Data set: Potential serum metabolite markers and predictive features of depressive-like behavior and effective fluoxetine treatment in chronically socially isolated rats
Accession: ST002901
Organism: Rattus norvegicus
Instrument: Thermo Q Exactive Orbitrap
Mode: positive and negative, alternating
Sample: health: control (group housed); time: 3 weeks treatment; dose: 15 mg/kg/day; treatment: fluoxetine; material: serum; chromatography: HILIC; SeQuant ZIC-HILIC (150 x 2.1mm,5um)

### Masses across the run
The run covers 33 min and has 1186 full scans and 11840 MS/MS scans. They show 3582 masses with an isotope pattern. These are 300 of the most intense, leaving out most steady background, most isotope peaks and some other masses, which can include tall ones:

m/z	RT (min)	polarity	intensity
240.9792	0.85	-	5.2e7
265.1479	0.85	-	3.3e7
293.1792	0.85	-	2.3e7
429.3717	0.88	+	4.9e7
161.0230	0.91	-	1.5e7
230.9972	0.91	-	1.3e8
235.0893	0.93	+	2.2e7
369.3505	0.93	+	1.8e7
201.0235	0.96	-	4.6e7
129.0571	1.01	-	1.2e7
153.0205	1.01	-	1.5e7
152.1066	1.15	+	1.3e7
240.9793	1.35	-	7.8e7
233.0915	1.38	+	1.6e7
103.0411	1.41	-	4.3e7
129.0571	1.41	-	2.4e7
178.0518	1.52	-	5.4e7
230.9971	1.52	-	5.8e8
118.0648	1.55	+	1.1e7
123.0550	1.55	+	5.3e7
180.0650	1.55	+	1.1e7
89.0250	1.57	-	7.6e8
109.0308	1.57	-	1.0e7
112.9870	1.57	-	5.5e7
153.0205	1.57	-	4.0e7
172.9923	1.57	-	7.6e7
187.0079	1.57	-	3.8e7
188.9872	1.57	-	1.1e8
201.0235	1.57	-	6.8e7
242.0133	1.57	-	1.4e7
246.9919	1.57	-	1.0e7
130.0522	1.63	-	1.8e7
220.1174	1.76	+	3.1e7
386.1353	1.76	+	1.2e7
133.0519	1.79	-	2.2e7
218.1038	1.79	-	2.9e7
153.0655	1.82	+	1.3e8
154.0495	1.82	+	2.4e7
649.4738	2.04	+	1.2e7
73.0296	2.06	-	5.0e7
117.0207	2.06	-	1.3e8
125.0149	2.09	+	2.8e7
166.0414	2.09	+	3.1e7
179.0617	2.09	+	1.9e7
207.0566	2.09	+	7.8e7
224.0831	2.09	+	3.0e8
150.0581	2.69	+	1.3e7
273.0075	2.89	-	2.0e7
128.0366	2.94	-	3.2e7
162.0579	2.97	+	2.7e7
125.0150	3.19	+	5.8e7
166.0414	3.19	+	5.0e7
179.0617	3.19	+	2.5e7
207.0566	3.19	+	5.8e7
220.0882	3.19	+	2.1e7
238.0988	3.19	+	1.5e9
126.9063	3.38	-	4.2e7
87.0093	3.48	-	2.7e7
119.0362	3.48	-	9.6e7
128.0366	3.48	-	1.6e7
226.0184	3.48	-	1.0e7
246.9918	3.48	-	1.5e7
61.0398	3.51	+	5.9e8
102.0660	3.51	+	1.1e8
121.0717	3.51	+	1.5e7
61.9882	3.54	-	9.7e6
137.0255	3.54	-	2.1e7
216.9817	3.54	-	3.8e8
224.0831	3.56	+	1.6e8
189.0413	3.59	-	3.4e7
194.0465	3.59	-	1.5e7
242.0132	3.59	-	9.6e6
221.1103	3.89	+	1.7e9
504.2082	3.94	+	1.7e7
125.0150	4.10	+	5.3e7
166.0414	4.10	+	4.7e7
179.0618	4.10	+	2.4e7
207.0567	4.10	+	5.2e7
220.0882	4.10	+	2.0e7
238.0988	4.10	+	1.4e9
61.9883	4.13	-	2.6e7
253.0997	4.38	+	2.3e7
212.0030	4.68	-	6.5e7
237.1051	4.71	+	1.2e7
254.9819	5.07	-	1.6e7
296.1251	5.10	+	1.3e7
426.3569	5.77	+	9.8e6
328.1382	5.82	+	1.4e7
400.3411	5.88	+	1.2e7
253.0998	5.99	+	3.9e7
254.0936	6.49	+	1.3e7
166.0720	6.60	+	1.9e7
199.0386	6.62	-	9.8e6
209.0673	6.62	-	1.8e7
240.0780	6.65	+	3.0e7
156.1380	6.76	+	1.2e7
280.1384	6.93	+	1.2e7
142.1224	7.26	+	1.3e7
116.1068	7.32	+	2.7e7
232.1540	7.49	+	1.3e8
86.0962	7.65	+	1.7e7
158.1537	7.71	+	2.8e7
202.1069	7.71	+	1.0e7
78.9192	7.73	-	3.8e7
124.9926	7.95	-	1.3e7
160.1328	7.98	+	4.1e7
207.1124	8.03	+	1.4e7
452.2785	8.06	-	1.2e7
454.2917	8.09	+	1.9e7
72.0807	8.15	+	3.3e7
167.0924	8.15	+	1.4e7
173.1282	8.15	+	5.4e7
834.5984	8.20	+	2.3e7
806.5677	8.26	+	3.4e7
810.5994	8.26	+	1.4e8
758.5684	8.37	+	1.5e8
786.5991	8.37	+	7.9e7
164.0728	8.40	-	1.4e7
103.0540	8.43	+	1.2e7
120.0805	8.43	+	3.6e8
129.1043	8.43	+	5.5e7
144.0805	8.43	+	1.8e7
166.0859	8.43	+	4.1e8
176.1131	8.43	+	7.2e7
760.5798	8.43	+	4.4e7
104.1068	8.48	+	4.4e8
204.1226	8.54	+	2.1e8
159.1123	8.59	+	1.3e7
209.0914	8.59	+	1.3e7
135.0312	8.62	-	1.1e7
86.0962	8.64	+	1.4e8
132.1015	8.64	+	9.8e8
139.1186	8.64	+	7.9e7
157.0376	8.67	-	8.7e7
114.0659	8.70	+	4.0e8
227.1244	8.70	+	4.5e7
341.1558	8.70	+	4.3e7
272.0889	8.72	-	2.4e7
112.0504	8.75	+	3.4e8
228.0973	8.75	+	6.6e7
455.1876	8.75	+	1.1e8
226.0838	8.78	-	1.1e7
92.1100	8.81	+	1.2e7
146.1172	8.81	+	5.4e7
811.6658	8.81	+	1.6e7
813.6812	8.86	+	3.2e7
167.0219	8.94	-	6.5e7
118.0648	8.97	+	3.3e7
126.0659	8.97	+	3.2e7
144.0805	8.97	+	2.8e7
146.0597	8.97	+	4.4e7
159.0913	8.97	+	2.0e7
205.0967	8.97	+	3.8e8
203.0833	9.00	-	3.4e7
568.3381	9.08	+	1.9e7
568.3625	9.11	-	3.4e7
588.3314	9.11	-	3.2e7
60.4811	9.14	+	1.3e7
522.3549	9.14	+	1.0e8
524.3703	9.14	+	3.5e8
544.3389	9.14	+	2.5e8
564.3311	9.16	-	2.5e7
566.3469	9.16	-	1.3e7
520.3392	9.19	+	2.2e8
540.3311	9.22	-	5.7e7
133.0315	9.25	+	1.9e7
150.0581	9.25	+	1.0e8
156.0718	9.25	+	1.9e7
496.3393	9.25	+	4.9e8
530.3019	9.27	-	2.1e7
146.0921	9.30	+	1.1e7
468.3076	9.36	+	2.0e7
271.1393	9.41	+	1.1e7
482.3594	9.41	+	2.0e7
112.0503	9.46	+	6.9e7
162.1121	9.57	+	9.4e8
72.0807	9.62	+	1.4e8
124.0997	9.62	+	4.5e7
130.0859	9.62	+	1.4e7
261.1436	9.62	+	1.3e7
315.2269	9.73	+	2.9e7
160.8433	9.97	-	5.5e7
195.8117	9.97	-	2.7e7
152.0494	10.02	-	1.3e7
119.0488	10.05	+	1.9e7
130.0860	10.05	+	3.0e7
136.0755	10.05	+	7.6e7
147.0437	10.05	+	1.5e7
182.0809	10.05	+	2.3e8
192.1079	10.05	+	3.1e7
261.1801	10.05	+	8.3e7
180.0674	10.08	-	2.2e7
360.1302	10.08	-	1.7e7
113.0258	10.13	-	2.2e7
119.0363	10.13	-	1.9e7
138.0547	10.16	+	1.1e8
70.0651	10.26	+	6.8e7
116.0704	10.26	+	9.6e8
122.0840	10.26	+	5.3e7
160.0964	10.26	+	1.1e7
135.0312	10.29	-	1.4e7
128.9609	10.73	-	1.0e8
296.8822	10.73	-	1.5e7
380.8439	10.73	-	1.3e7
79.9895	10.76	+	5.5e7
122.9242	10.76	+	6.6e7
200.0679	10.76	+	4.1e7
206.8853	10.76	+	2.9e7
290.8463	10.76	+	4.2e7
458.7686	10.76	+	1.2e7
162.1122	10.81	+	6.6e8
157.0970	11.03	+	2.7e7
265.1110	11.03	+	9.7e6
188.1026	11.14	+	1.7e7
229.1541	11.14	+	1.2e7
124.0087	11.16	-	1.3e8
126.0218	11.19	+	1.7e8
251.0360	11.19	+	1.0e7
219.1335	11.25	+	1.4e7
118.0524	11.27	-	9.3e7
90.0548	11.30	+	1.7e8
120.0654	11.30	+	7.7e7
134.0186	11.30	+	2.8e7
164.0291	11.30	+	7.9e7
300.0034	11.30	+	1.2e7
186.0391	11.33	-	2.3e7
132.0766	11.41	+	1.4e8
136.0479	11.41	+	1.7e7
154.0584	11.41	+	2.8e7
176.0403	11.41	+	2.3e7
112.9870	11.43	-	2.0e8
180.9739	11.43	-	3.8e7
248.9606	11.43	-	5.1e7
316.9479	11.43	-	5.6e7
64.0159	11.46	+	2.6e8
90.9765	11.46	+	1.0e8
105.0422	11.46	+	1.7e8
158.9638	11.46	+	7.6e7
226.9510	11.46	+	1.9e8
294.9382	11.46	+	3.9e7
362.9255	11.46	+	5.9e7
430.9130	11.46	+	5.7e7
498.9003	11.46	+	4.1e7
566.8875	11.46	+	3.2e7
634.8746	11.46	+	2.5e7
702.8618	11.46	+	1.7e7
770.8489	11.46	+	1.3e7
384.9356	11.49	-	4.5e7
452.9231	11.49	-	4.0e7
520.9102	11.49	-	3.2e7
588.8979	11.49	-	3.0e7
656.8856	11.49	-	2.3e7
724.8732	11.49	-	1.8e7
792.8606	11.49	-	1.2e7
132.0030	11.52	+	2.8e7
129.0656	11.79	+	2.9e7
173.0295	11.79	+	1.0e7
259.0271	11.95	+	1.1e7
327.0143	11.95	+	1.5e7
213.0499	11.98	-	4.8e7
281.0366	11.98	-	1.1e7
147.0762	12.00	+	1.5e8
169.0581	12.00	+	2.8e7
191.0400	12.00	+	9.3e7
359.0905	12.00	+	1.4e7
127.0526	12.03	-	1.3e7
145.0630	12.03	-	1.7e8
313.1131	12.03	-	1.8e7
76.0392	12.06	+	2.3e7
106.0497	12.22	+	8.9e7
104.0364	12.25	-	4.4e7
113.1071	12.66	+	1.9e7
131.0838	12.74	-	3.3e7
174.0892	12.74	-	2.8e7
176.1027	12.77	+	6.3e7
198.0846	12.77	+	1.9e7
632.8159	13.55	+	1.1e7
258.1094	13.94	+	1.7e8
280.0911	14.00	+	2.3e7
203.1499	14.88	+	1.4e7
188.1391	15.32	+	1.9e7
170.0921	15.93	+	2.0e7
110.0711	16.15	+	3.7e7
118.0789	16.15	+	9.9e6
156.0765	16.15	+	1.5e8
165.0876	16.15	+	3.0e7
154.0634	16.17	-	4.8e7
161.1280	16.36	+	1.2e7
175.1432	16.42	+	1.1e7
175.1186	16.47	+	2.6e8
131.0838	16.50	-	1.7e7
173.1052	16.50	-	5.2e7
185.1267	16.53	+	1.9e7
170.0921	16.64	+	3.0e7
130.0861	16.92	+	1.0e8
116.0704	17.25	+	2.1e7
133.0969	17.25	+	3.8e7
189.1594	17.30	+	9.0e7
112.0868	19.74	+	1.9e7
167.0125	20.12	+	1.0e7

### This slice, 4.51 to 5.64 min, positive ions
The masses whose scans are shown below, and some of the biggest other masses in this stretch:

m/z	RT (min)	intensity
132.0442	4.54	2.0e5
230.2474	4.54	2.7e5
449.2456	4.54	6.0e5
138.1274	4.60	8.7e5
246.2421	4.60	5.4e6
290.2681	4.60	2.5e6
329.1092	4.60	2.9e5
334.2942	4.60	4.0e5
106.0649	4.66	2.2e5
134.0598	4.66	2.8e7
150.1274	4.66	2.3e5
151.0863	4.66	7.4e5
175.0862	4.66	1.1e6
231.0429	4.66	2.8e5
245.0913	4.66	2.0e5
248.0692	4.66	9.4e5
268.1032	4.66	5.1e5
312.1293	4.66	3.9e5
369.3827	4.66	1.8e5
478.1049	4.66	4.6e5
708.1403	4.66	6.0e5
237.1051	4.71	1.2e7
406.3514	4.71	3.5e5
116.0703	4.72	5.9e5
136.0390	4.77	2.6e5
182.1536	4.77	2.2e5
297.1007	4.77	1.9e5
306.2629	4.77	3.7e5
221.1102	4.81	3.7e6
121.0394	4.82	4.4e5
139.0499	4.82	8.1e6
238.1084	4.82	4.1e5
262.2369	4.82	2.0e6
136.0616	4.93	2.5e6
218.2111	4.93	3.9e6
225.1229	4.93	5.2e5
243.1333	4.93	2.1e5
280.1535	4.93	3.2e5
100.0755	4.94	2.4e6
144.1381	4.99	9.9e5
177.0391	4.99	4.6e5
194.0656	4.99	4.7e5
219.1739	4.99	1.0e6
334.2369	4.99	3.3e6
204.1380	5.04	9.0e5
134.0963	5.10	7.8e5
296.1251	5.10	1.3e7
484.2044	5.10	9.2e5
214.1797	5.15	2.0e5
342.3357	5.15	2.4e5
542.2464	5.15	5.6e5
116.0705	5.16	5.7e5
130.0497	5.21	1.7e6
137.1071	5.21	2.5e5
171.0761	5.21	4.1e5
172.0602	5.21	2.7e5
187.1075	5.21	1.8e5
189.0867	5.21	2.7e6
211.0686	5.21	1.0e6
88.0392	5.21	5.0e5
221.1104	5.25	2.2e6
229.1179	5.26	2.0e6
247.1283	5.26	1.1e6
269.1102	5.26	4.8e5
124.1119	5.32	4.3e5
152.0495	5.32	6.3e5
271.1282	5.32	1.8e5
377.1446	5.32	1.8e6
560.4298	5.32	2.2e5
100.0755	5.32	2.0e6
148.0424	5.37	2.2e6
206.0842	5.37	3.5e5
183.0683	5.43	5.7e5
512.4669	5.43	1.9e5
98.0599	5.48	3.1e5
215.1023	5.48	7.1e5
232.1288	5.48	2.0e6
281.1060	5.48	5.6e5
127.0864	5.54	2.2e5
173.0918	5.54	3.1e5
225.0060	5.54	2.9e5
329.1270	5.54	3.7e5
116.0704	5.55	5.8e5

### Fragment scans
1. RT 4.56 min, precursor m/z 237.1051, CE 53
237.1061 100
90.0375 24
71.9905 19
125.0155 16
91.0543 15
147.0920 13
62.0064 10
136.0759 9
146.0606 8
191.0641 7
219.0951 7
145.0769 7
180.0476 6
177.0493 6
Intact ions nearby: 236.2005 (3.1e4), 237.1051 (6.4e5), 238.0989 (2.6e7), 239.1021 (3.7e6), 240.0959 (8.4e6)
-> Likely formula C12H16N2OS ([M+H]+, ion C12H17N2OS+). Likely class: Benzene and substituted derivatives.
Structure candidates for C12H16N2OS [M+H]+, most likely first: 4-(5,6-dihydro-4H-1,3-thiazin-2-ylamino)-3,5-dimethylphenol, Cc1cc(O)cc(C)c1NC1=NCCCS1: 28% | Cc1cccc(CO)c1NC1=NCCCS1 (in silico): 6% | not listed: 66%
Peaks: 237.1061 C12H17N2OS+ precursor | 219.0951 C12H15N2S+ (loss of H2O) | 191.0641 C10H11N2S+ (loss of C2H6O) | 180.0476 C9H10NOS+ (loss of C3H7N) | 177.0493 C9H9N2S+ (loss of C3H8O) | 147.0920 C9H11N2+ (loss of C3H6OS) | 146.0606 C9H8NO+ (loss of C3H9NS) | 145.0769 C9H9N2+ (loss of C3H8OS) | 136.0759 C8H10NO+ | 91.0543 C7H7+ | 90.0375 C3H8NS+ | 71.9905 C2H2NS+ | 62.0064 CH4NS+

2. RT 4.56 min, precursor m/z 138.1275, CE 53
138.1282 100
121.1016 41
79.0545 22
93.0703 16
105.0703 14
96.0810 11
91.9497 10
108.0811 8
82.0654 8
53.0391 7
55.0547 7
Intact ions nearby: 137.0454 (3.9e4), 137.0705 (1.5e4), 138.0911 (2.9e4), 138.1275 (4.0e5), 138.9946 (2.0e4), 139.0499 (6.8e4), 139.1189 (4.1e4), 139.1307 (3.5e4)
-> The ion is C9H16N+.
Peaks: 138.1282 C9H16N+ precursor | 121.1016 C9H13+ (loss of NH3) | 108.0811 C7H10N+ (loss of C2H6) | 96.0810 C6H10N+ (loss of C3H6) | 93.0703 C7H9+ (loss of C2H7N) | 82.0654 C5H8N+ (loss of C4H8) | 79.0545 C6H7+ (loss of C3H9N) | 55.0547 C4H7+ (loss of C5H9N) | 53.0391 C4H5+ (loss of C5H11N)

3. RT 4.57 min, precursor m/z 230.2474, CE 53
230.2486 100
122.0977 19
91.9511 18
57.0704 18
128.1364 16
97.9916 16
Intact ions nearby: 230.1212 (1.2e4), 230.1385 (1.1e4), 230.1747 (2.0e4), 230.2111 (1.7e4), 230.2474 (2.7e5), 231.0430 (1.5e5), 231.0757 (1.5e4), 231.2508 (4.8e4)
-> Tentative composition C14H32NO+.

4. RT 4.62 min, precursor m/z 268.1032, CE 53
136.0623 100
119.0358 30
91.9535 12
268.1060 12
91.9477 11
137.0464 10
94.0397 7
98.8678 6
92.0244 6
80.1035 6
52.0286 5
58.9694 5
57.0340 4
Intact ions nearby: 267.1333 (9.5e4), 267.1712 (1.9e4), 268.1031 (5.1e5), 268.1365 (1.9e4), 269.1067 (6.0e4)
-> Neutral formula C10H13N5O4 ([M+H]+); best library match Adenosine, SMILES Nc1ncnc2c1ncn2C1OC(CO)C(O)C1O. Class: Nucleosides, nucleotides, and analogues > Purine nucleosides.
Peaks: 268.1060 C10H14N5O4+ precursor | 137.0464 C5H5N4O+ | 136.0623 C5H6N5+ protonated adenine | 119.0358 C5H3N4+ | 94.0397 C4H4N3+ | 92.0244 C4H2N3+ | 57.0340 C3H5O+

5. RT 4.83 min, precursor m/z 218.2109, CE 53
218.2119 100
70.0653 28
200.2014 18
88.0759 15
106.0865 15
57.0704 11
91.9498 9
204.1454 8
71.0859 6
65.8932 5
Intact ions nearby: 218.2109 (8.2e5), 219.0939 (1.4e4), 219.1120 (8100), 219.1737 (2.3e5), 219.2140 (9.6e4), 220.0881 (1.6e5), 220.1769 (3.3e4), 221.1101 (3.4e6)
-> Tentatively 2-[2-hydroxyethyl(octyl)amino]ethanol, CCCCCCCCN(CCO)CCO (C12H27NO2, [M+H]+). Likely class: Organonitrogen compounds.
Structure candidates, most likely first: 2-[2-hydroxyethyl(octyl)amino]ethanol, CCCCCCCCN(CCO)CCO as [M+H]+: 57% | Dodecanoic acid, CCCCCCCCCCCC(=O)O as [M+NH4]+: 7% | not listed: 36%
Peaks: 218.2119 C12H28NO2+ precursor | 200.2014 C12H26NO+ (loss of H2O) | 106.0865 C4H12NO2+ | 88.0759 C4H10NO+ | 71.0859 C5H11+ | 70.0653 C4H8N+ | 57.0704 C4H9+

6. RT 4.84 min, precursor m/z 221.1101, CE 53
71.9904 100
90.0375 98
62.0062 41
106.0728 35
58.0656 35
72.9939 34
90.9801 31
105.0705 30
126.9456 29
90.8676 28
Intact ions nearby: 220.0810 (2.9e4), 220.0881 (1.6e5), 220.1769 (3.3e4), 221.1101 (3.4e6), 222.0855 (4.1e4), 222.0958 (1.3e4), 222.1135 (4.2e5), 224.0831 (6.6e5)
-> Likely Xylazine, Cc1cccc(C)c1NC1=NCCCS1 (C12H16N2S, [M+H]+). Likely class: Benzene and substituted derivatives.
Structure candidates for C12H16N2S [M+H]+, most likely first: Xylazine, Cc1cccc(C)c1NC1=NCCCS1: 85% | not listed: 15%
Peaks: 105.0705 C8H9+ (*c1c(C)cccc1C) | 90.0375 C3H8NS+ | 71.9904 C2H2NS+ | 62.0062 CH4NS+ | 58.0656 C3H8N+

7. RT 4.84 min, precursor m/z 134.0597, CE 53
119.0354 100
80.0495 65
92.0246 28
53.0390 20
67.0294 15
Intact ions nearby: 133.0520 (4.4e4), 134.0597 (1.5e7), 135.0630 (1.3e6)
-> Tentative composition C8H8NO+.

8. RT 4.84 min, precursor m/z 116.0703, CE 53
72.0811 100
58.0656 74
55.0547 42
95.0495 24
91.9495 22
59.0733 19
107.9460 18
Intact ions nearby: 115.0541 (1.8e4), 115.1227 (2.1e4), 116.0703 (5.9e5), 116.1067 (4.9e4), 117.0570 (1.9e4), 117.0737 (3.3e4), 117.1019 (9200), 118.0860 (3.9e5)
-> Likely formula C5H9NO2 ([M+H]+, ion C5H10NO2+).
Peaks: 72.0811 C4H10N+ (loss of CO2) | 58.0656 C3H8N+ (loss of C2H2O2) | 55.0547 C4H7+ (loss of CH3NO2)

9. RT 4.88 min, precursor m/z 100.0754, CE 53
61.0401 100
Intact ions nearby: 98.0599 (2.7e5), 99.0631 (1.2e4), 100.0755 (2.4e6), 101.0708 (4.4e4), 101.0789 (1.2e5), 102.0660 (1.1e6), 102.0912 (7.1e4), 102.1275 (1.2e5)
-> Tentative composition C5H10NO+. Some main peaks are unassigned, so the spectrum may be mixed.

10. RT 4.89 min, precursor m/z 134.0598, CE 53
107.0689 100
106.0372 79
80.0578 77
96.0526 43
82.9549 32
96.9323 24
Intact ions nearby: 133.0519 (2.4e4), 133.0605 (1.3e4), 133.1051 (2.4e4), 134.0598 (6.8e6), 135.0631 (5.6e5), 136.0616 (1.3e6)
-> Tentative composition C8H8NO+. A better scan would help confirm this. Some main peaks are unassigned, so the spectrum may be mixed.

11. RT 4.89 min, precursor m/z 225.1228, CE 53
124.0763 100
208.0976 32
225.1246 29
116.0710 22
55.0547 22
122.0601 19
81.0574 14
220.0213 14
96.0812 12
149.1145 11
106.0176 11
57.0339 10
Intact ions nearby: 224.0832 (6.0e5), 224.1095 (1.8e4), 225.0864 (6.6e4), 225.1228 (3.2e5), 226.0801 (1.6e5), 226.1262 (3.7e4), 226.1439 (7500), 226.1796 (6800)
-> Likely formula C11H16N2O3 ([M+H]+, ion C11H17N2O3+).
Peaks: 225.1246 C11H17N2O3+ precursor | 208.0976 C11H14NO3+ (loss of NH3) | 124.0763 C7H10NO+ | 122.0601 C7H8NO+ | 116.0710 C5H10NO2+ | 96.0812 C6H10N+ | 57.0339 C3H5O+ | 55.0547 C4H7+

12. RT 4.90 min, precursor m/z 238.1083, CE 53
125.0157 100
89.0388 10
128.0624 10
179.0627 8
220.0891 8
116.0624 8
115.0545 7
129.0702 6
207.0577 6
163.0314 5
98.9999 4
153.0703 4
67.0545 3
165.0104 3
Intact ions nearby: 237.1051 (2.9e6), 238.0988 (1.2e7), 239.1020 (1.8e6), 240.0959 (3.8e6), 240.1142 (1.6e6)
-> The ion is C12H17N2OS+. What was isolated is the M+1 isotope of that ion. The spectrum may be mixed.

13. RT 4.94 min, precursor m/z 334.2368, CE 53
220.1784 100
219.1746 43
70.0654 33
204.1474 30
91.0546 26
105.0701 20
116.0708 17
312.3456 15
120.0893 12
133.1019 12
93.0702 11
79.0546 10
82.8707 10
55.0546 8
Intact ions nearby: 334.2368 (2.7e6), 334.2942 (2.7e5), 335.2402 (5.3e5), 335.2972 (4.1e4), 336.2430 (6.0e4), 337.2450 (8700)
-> Likely formula C20H31NO3 ([M+H]+, ion C20H32NO3+).
Structure candidates for C20H31NO3 [M+H]+, most likely first: CC(C)(C)c1cc(CN2CCCC2C(=O)O)cc(C(C)(C)C)c1O (in silico): 16% | not listed: 84%
Peaks: 219.1746 C15H23O+ | 133.1019 C10H13+ | 116.0708 C5H10NO2+ | 105.0701 C8H9+ | 93.0702 C7H9+ | 91.0546 C7H7+ | 79.0546 C6H7+ | 70.0654 C4H8N+ | 55.0546 C4H7+

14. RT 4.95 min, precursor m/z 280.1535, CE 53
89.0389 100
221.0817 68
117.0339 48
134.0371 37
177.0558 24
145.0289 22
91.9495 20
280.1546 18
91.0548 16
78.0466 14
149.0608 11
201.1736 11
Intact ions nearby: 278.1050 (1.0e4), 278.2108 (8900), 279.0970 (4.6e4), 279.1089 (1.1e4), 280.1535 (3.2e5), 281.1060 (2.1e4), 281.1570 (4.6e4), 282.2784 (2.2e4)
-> Tentatively Feruloylcholine, COc1cc(C=CC(=O)OCC[N+](C)(C)C)ccc1O (C15H22NO4, [M]+). Likely class: Cinnamic acids and derivatives.
Structure candidates for C15H22NO4 [M]+, most likely first: Feruloylcholine, COc1cc(C=CC(=O)OCC[N+](C)(C)C)ccc1O: 56% | COc1ccc(C=CC(=O)OCC[N+](C)(C)C)cc1O: 4% | not listed: 40%
Peaks: 280.1546 C15H22NO4+ precursor | 221.0817 C12H13O4+ (loss of C3H9N) | 177.0558 C10H9O3+ | 149.0608 C9H9O2+ | 145.0289 C9H5O2+ | 134.0371 C8H6O2+• | 117.0339 C8H5O+ | 91.0548 C7H7+ | 89.0389 C7H5+ | 78.0466 C6H6+•

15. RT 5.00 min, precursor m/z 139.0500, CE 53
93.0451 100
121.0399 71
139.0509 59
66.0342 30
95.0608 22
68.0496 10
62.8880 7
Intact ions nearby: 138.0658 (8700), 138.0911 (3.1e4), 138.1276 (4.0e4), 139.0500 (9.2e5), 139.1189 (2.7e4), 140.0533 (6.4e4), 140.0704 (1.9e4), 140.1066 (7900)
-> Neutral formula C6H6N2O2 ([M+H]+); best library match Urocanic acid, SMILES O=C(O)C=Cc1cnc[nH]1. Belongs to Azoles.
Peaks: 139.0509 C6H7N2O2+ precursor | 121.0399 C6H5N2O+ (loss of H2O) | 95.0608 C5H7N2+ (loss of CO2) | 93.0451 C5H5N2+ (loss of CH2O2) | 68.0496 C4H6N+ (loss of C2HNO2) | 66.0342 C4H4N+ (loss of C2H3NO2)

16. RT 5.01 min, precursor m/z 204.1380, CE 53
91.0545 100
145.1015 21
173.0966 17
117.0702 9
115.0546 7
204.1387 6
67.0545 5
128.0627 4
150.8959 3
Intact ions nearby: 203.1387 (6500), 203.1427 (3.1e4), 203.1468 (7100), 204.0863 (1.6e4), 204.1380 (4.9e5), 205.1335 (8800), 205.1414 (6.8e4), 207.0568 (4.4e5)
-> The ion is C13H18NO+.
Peaks: 204.1387 C13H18NO+ precursor | 173.0966 C12H13O+ (loss of CH5N) | 145.1015 C11H13+ (loss of C2H5NO) | 117.0702 C9H9+ (loss of C4H9NO) | 115.0546 C9H7+ (loss of C4H11NO) | 91.0545 C7H7+ | 67.0545 C5H7+

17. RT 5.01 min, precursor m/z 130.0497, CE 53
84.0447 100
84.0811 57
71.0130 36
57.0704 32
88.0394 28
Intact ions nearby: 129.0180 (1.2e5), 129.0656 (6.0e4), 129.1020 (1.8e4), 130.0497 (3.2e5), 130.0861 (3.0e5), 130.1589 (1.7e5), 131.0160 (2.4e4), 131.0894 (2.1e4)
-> The ion is C5H8NO3+. May be an in-source fragment.
Peaks: 88.0394 C3H6NO2+ (loss of C2H2O) | 84.0447 C4H6NO+ (loss of CH2O2) | 71.0130 C3H3O2+ (loss of C2H5NO)

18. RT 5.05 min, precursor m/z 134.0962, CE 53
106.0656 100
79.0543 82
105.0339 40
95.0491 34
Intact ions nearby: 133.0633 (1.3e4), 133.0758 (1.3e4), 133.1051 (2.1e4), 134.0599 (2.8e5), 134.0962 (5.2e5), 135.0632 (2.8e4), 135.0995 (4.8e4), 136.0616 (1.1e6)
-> The ion is C9H12N+.
Structure candidates for C9H11N [M+H]+, most likely first: 1,2,3,4-Tetrahydroquinoline, c1ccc2c(c1)CCCN2: 27% | not listed: 73%
Peaks: 106.0656 C7H8N+ (loss of C2H4) | 79.0543 C6H7+ (loss of C3H5N)

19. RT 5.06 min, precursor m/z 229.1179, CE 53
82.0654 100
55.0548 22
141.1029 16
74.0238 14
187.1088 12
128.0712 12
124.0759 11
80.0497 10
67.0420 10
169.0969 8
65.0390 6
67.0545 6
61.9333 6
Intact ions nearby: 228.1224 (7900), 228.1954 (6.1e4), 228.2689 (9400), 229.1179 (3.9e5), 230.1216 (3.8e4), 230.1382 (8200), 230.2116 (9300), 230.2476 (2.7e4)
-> The ion is C10H17N2O4+. Likely class: Carboxylic acids and derivatives.
Peaks: 187.1088 C8H15N2O3+ (loss of C2H2O) | 169.0969 C8H13N2O2+ (loss of C2H4O2) | 141.1029 C7H13N2O+ (loss of C3H4O3) | 128.0712 C6H10NO2+ | 124.0759 C7H10NO+ | 82.0654 C5H8N+ | 80.0497 C5H6N+ | 74.0238 C2H4NO2+ | 67.0545 C5H7+ | 65.0390 C5H5+ | 55.0548 C4H7+

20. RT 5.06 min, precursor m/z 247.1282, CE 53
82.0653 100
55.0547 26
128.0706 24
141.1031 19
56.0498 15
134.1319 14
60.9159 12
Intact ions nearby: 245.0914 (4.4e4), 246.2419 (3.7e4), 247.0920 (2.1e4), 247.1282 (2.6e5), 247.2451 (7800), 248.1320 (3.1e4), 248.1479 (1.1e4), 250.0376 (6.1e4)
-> The ion is C10H19N2O5+. Likely class: Carboxylic acids and derivatives.
Peaks: 141.1031 C7H13N2O+ | 128.0706 C6H10NO2+ | 82.0653 C5H8N+ | 56.0498 C3H6N+ | 55.0547 C4H7+

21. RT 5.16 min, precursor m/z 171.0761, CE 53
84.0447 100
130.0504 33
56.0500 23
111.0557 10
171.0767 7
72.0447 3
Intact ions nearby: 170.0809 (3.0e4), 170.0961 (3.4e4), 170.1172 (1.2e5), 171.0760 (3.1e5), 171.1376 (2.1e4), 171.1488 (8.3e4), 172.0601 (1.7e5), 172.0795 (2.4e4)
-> The ion is C7H11N2O3+.
Peaks: 171.0767 C7H11N2O3+ precursor | 130.0504 C5H8NO3+ (loss of C2H3N) | 111.0557 C5H7N2O+ (loss of C2H4O2) | 84.0447 C4H6NO+ (loss of C3H5NO2) | 56.0500 C3H6N+

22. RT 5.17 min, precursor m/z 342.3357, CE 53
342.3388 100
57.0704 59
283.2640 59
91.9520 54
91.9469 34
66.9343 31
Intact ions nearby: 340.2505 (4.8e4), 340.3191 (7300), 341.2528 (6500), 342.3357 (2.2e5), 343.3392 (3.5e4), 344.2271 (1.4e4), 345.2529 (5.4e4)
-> The ion is C21H44NO2+.
Structure candidates for C21H44NO2 [M]+, most likely first: hexadecanoylcholine, CCCCCCCCCCCCCCCC(=O)OCC[N+](C)(C)C: 16% | not listed: 84%
Peaks: 342.3388 C21H44NO2+ precursor | 283.2640 C18H35O2+ (loss of C3H9N) | 57.0704 C4H9+

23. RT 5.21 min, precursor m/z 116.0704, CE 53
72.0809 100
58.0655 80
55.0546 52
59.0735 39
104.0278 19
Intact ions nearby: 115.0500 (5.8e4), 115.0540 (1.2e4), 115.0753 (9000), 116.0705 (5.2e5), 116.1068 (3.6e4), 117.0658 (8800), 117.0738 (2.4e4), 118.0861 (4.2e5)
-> Likely formula C5H9NO2 ([M+H]+, ion C5H10NO2+).
Peaks: 72.0809 C4H10N+ (loss of CO2) | 58.0655 C3H8N+ (loss of C2H2O2) | 55.0546 C4H7+ (loss of CH3NO2)

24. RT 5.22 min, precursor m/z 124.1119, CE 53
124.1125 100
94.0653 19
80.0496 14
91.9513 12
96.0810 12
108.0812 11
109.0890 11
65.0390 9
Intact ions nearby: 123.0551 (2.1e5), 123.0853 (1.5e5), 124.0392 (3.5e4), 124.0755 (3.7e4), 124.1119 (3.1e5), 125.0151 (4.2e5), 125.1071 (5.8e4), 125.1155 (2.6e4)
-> The ion is C8H14N+.
Peaks: 124.1125 C8H14N+ precursor | 108.0812 C7H10N+ (loss of CH4) | 96.0810 C6H10N+ (loss of C2H4) | 94.0653 C6H8N+ (loss of C2H6) | 80.0496 C5H6N+ (loss of C3H8) | 65.0390 C5H5+ (loss of C3H9N)

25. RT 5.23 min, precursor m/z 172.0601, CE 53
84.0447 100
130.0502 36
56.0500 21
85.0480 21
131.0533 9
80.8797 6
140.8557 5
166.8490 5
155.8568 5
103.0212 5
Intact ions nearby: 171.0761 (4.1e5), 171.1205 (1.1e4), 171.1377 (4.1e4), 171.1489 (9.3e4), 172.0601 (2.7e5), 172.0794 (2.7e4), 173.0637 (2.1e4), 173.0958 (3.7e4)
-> The ion is C7H10NO4+.
Structure candidates, most likely first: 1-acetyl-5-oxopyrrolidine-2-carboxylic acid, CC(=O)N1C(=O)CCC1C(=O)O as [M+H]+: 12% | N-acetyl-dl-glutamic acid, CC(=O)NC(CCC(=O)O)C(=O)O as [M+H-H2O]+: 3% | not listed: 85%
Peaks: 130.0502 C5H8NO3+ (loss of C2H2O) | 84.0447 C4H6NO+ (loss of C3H4O3) | 56.0500 C3H6N+

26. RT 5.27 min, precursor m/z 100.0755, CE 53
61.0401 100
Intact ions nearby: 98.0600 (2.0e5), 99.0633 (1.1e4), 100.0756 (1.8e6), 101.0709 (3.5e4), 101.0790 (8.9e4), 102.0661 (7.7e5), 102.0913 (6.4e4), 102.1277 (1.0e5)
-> Tentative composition C5H10NO+. A better scan would help confirm this. Some main peaks are unassigned, so the spectrum may be mixed.

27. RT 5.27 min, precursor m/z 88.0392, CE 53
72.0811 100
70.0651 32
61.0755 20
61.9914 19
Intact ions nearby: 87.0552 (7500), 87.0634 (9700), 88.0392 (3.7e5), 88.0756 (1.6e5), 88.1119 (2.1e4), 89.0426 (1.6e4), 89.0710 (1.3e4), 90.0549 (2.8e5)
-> Tentative composition C3H6NO2+. Some main peaks are unassigned, so the spectrum may be mixed.

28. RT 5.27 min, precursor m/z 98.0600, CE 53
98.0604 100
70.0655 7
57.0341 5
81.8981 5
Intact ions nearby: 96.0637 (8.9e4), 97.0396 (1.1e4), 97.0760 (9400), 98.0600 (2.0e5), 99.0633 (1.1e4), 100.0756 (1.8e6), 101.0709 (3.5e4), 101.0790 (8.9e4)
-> The ion is C5H8NO+.
Peaks: 98.0604 C5H8NO+ precursor | 70.0655 C4H8N+ (loss of CO) | 57.0341 C3H5O+ (loss of C2H3N)

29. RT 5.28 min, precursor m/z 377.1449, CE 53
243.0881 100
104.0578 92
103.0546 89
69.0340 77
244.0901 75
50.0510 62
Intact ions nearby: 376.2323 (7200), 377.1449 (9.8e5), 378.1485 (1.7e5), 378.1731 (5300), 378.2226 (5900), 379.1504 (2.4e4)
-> Tentatively Riboflavin, Cc1cc2nc3c(=O)[nH]c(=O)nc-3n(CC(O)C(O)C(O)CO)c2cc1C (C17H20N4O6, [M+H]+). Likely class: Pteridines and derivatives.
Structure candidates for C17H20N4O6 [M+H]+, most likely first: Riboflavin, Cc1cc2nc3c(=O)[nH]c(=O)nc-3n(CC(O)C(O)C(O)CO)c2cc1C: 64% | Cc1ccc2c(nc3c(=O)[nH]c(=O)nc-3n2CC(O)C(O)C(O)CO)c1C: 7% | not listed: 29%
Peaks: 103.0546 C8H7+ | 69.0340 C4H5O+

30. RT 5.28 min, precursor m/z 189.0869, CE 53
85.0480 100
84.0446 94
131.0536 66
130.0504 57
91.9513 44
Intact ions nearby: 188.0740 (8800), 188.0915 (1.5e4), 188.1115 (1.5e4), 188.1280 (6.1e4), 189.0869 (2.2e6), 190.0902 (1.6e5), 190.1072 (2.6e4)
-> The ion is C7H13N2O4+. Some main peaks are unassigned, so the spectrum may be mixed.

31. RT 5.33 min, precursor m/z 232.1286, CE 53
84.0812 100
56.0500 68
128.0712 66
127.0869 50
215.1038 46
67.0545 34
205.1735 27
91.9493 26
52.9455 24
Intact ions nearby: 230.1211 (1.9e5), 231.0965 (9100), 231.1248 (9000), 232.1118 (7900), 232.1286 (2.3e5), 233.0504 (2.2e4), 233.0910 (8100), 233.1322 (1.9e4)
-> Likely formula C9H17N3O4 ([M+H]+, ion C9H18N3O4+). Likely class: Carboxylic acids and derivatives.
Structure candidates, most likely first: N-acetylhomocitrulline, CC(=O)NC(CCCCNC(N)=O)C(=O)O as [M+H]+: 35% | N6-[(2-Propynyloxy)carbonyl]-lysine, C#COC(=O)NCCCCC(N)C(=O)O as [M+NH4]+: 3% | not listed: 62%
Peaks: 215.1038 C9H15N2O4+ (loss of NH3) | 128.0712 C6H10NO2+ | 127.0869 C6H11N2O+ | 84.0812 C5H10N+ | 67.0545 C5H7+ | 56.0500 C3H6N+

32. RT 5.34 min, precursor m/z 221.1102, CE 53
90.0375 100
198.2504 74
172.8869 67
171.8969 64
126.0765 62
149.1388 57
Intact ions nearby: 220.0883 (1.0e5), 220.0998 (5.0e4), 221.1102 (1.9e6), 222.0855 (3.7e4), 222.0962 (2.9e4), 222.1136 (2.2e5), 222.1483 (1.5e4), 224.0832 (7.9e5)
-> Tentatively Xylazine, Cc1cccc(C)c1NC1=NCCCS1 (C12H16N2S, [M+H]+). Some main peaks are unassigned, so the spectrum may be mixed.

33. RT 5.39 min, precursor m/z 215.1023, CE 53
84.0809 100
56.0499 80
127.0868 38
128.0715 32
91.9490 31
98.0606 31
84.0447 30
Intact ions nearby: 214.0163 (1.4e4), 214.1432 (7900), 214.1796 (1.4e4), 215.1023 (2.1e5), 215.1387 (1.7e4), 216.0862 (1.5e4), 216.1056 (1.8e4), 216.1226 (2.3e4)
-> Elutes with scan 31, and the two masses fit one molecule, C9H17N3O4, as [M+H]+ there and [M+H-NH3]+ here. That would make the ion C9H15N2O4+.
Peaks: 128.0715 C6H10NO2+ (loss of C3H5NO2) | 127.0868 C6H11N2O+ (loss of C3H4O3) | 98.0606 C5H8NO+ | 84.0809 C5H10N+ | 84.0447 C4H6NO+ | 56.0499 C3H6N+

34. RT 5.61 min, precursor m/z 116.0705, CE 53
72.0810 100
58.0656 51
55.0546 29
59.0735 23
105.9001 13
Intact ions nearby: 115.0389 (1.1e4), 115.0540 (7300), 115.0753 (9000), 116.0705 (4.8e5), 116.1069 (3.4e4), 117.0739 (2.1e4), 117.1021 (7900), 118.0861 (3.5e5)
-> Likely formula C5H9NO2 ([M+H]+, ion C5H10NO2+).
Peaks: 72.0810 C4H10N+ (loss of CO2) | 58.0656 C3H8N+ (loss of C2H2O2) | 55.0546 C4H7+ (loss of CH3NO2)

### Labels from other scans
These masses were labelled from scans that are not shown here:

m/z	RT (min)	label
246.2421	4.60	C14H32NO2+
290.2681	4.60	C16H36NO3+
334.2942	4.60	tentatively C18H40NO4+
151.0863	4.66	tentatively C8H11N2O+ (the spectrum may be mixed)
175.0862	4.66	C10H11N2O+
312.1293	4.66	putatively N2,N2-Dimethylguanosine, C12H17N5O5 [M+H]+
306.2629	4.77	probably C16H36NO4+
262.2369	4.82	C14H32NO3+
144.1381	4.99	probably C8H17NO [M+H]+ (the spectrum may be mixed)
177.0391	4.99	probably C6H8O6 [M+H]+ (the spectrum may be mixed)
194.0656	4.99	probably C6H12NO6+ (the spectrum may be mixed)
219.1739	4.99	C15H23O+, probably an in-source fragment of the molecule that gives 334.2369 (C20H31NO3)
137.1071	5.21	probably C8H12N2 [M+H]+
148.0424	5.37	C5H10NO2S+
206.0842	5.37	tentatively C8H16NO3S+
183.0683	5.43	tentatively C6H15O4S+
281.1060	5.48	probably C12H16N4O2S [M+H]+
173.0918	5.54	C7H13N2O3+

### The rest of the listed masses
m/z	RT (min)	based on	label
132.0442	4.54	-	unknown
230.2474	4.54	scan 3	tentatively C14H32NO+
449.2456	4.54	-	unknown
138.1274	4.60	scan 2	C9H16N+
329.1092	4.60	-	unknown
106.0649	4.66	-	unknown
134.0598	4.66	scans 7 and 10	tentatively C8H8NO+
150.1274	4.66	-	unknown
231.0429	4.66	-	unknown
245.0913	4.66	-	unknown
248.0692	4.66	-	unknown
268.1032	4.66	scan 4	putatively Adenosine, C10H13N5O4 [M+H]+
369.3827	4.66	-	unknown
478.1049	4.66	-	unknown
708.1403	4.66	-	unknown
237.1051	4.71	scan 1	probably C12H16N2OS [M+H]+
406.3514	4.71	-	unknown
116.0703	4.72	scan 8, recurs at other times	probably C5H9NO2 [M+H]+ (perhaps background, or a peak's tail)
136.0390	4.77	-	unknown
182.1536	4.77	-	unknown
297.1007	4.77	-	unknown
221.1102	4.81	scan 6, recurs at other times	likely Xylazine, C12H16N2S [M+H]+ (perhaps background, or a peak's tail)
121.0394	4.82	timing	probably [M+H-H2O]+ of the molecule that gives 139.0499 (putatively Urocanic acid)
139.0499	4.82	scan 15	putatively Urocanic acid, C6H6N2O2 [M+H]+
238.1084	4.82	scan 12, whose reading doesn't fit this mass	unknown
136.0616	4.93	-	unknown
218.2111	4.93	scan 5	tentatively 2-[2-hydroxyethyl(octyl)amino]ethanol, C12H27NO2 [M+H]+, usually a lab contaminant
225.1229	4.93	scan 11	probably C11H16N2O3 [M+H]+
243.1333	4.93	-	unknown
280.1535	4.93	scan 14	tentatively Feruloylcholine, C15H22NO4 [M]+
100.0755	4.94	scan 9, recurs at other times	tentatively C5H10NO+ (the spectrum may be mixed) (perhaps background, or a peak's tail)
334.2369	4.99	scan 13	probably C20H31NO3 [M+H]+
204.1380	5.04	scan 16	C13H18NO+
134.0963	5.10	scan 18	C9H12N+
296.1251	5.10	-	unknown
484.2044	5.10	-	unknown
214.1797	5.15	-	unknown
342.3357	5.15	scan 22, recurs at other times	C21H44NO2+ (perhaps background, or a peak's tail)
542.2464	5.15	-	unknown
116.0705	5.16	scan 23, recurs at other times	probably C5H9NO2 [M+H]+ (perhaps background, or a peak's tail)
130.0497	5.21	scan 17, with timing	C5H8NO3+, probably an in-source fragment of the molecule that gives 189.0867 (C7H12N2O4)
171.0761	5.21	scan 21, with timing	probably [M+H-H2O]+ of the molecule that gives 189.0867 (C7H12N2O4)
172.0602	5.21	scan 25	C7H10NO4+
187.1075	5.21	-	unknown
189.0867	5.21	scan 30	probably C7H13N2O4+ (the spectrum may be mixed), which with 211.0686, 171.0761 and 130.0497 fits [M+H]+ of C7H12N2O4
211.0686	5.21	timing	probably [M+Na]+ of the molecule that gives 189.0867 (C7H12N2O4)
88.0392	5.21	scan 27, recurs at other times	tentatively C3H6NO2+ (the spectrum may be mixed) (perhaps background, or a peak's tail)
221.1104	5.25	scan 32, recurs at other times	tentatively Xylazine, C12H16N2S [M+H]+ (the spectrum may be mixed) (perhaps background, or a peak's tail)
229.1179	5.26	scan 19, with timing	probably [M+H-H2O]+ of the molecule that gives 247.1283 (C10H18N2O5)
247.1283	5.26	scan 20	C10H19N2O5+, which with 269.1102 and 229.1179 fits [M+H]+ of C10H18N2O5
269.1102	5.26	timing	probably [M+Na]+ of the molecule that gives 247.1283 (C10H18N2O5)
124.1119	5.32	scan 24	C8H14N+
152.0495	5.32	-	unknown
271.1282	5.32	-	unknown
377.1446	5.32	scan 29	tentatively Riboflavin, C17H20N4O6 [M+H]+
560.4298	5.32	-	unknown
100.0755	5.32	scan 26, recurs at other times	tentatively C5H10NO+ (the spectrum may be mixed) (perhaps background, or a peak's tail)
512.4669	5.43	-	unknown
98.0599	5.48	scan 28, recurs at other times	C5H8NO+ (perhaps background, or a peak's tail)
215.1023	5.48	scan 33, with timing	probably [M+H-NH3]+ of the molecule that gives 232.1288 (C9H17N3O4)
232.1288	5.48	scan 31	probably C9H17N3O4 [M+H]+
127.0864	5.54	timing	probably an in-source fragment of the molecule that gives 232.1288 (C9H17N3O4)
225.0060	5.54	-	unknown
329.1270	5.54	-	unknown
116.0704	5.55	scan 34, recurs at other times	probably C5H9NO2 [M+H]+ (perhaps background, or a peak's tail)

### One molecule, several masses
- At 4.82 min, 2 masses probably come from one molecule, putatively Urocanic acid (C6H6N2O2): 139.0499 [M+H]+ and 121.0394 [M+H-H2O]+.
- At 4.99 min, 2 masses probably come from one molecule, C20H31NO3: 334.2369 [M+H]+ and 219.1739 fragment.
- At 5.21 min, 4 masses probably come from one molecule, C7H12N2O4: 189.0867 [M+H]+, 211.0686 [M+Na]+, 171.0761 [M+H-H2O]+ and 130.0497 fragment.
- At 5.26 min, 3 masses probably come from one molecule, C10H18N2O5: 247.1283 [M+H]+, 269.1102 [M+Na]+ and 229.1179 [M+H-H2O]+.
- At 5.48 min, 3 masses probably come from one molecule, C9H17N3O4: 232.1288 [M+H]+, 215.1023 [M+H-NH3]+ and 127.0864 fragment.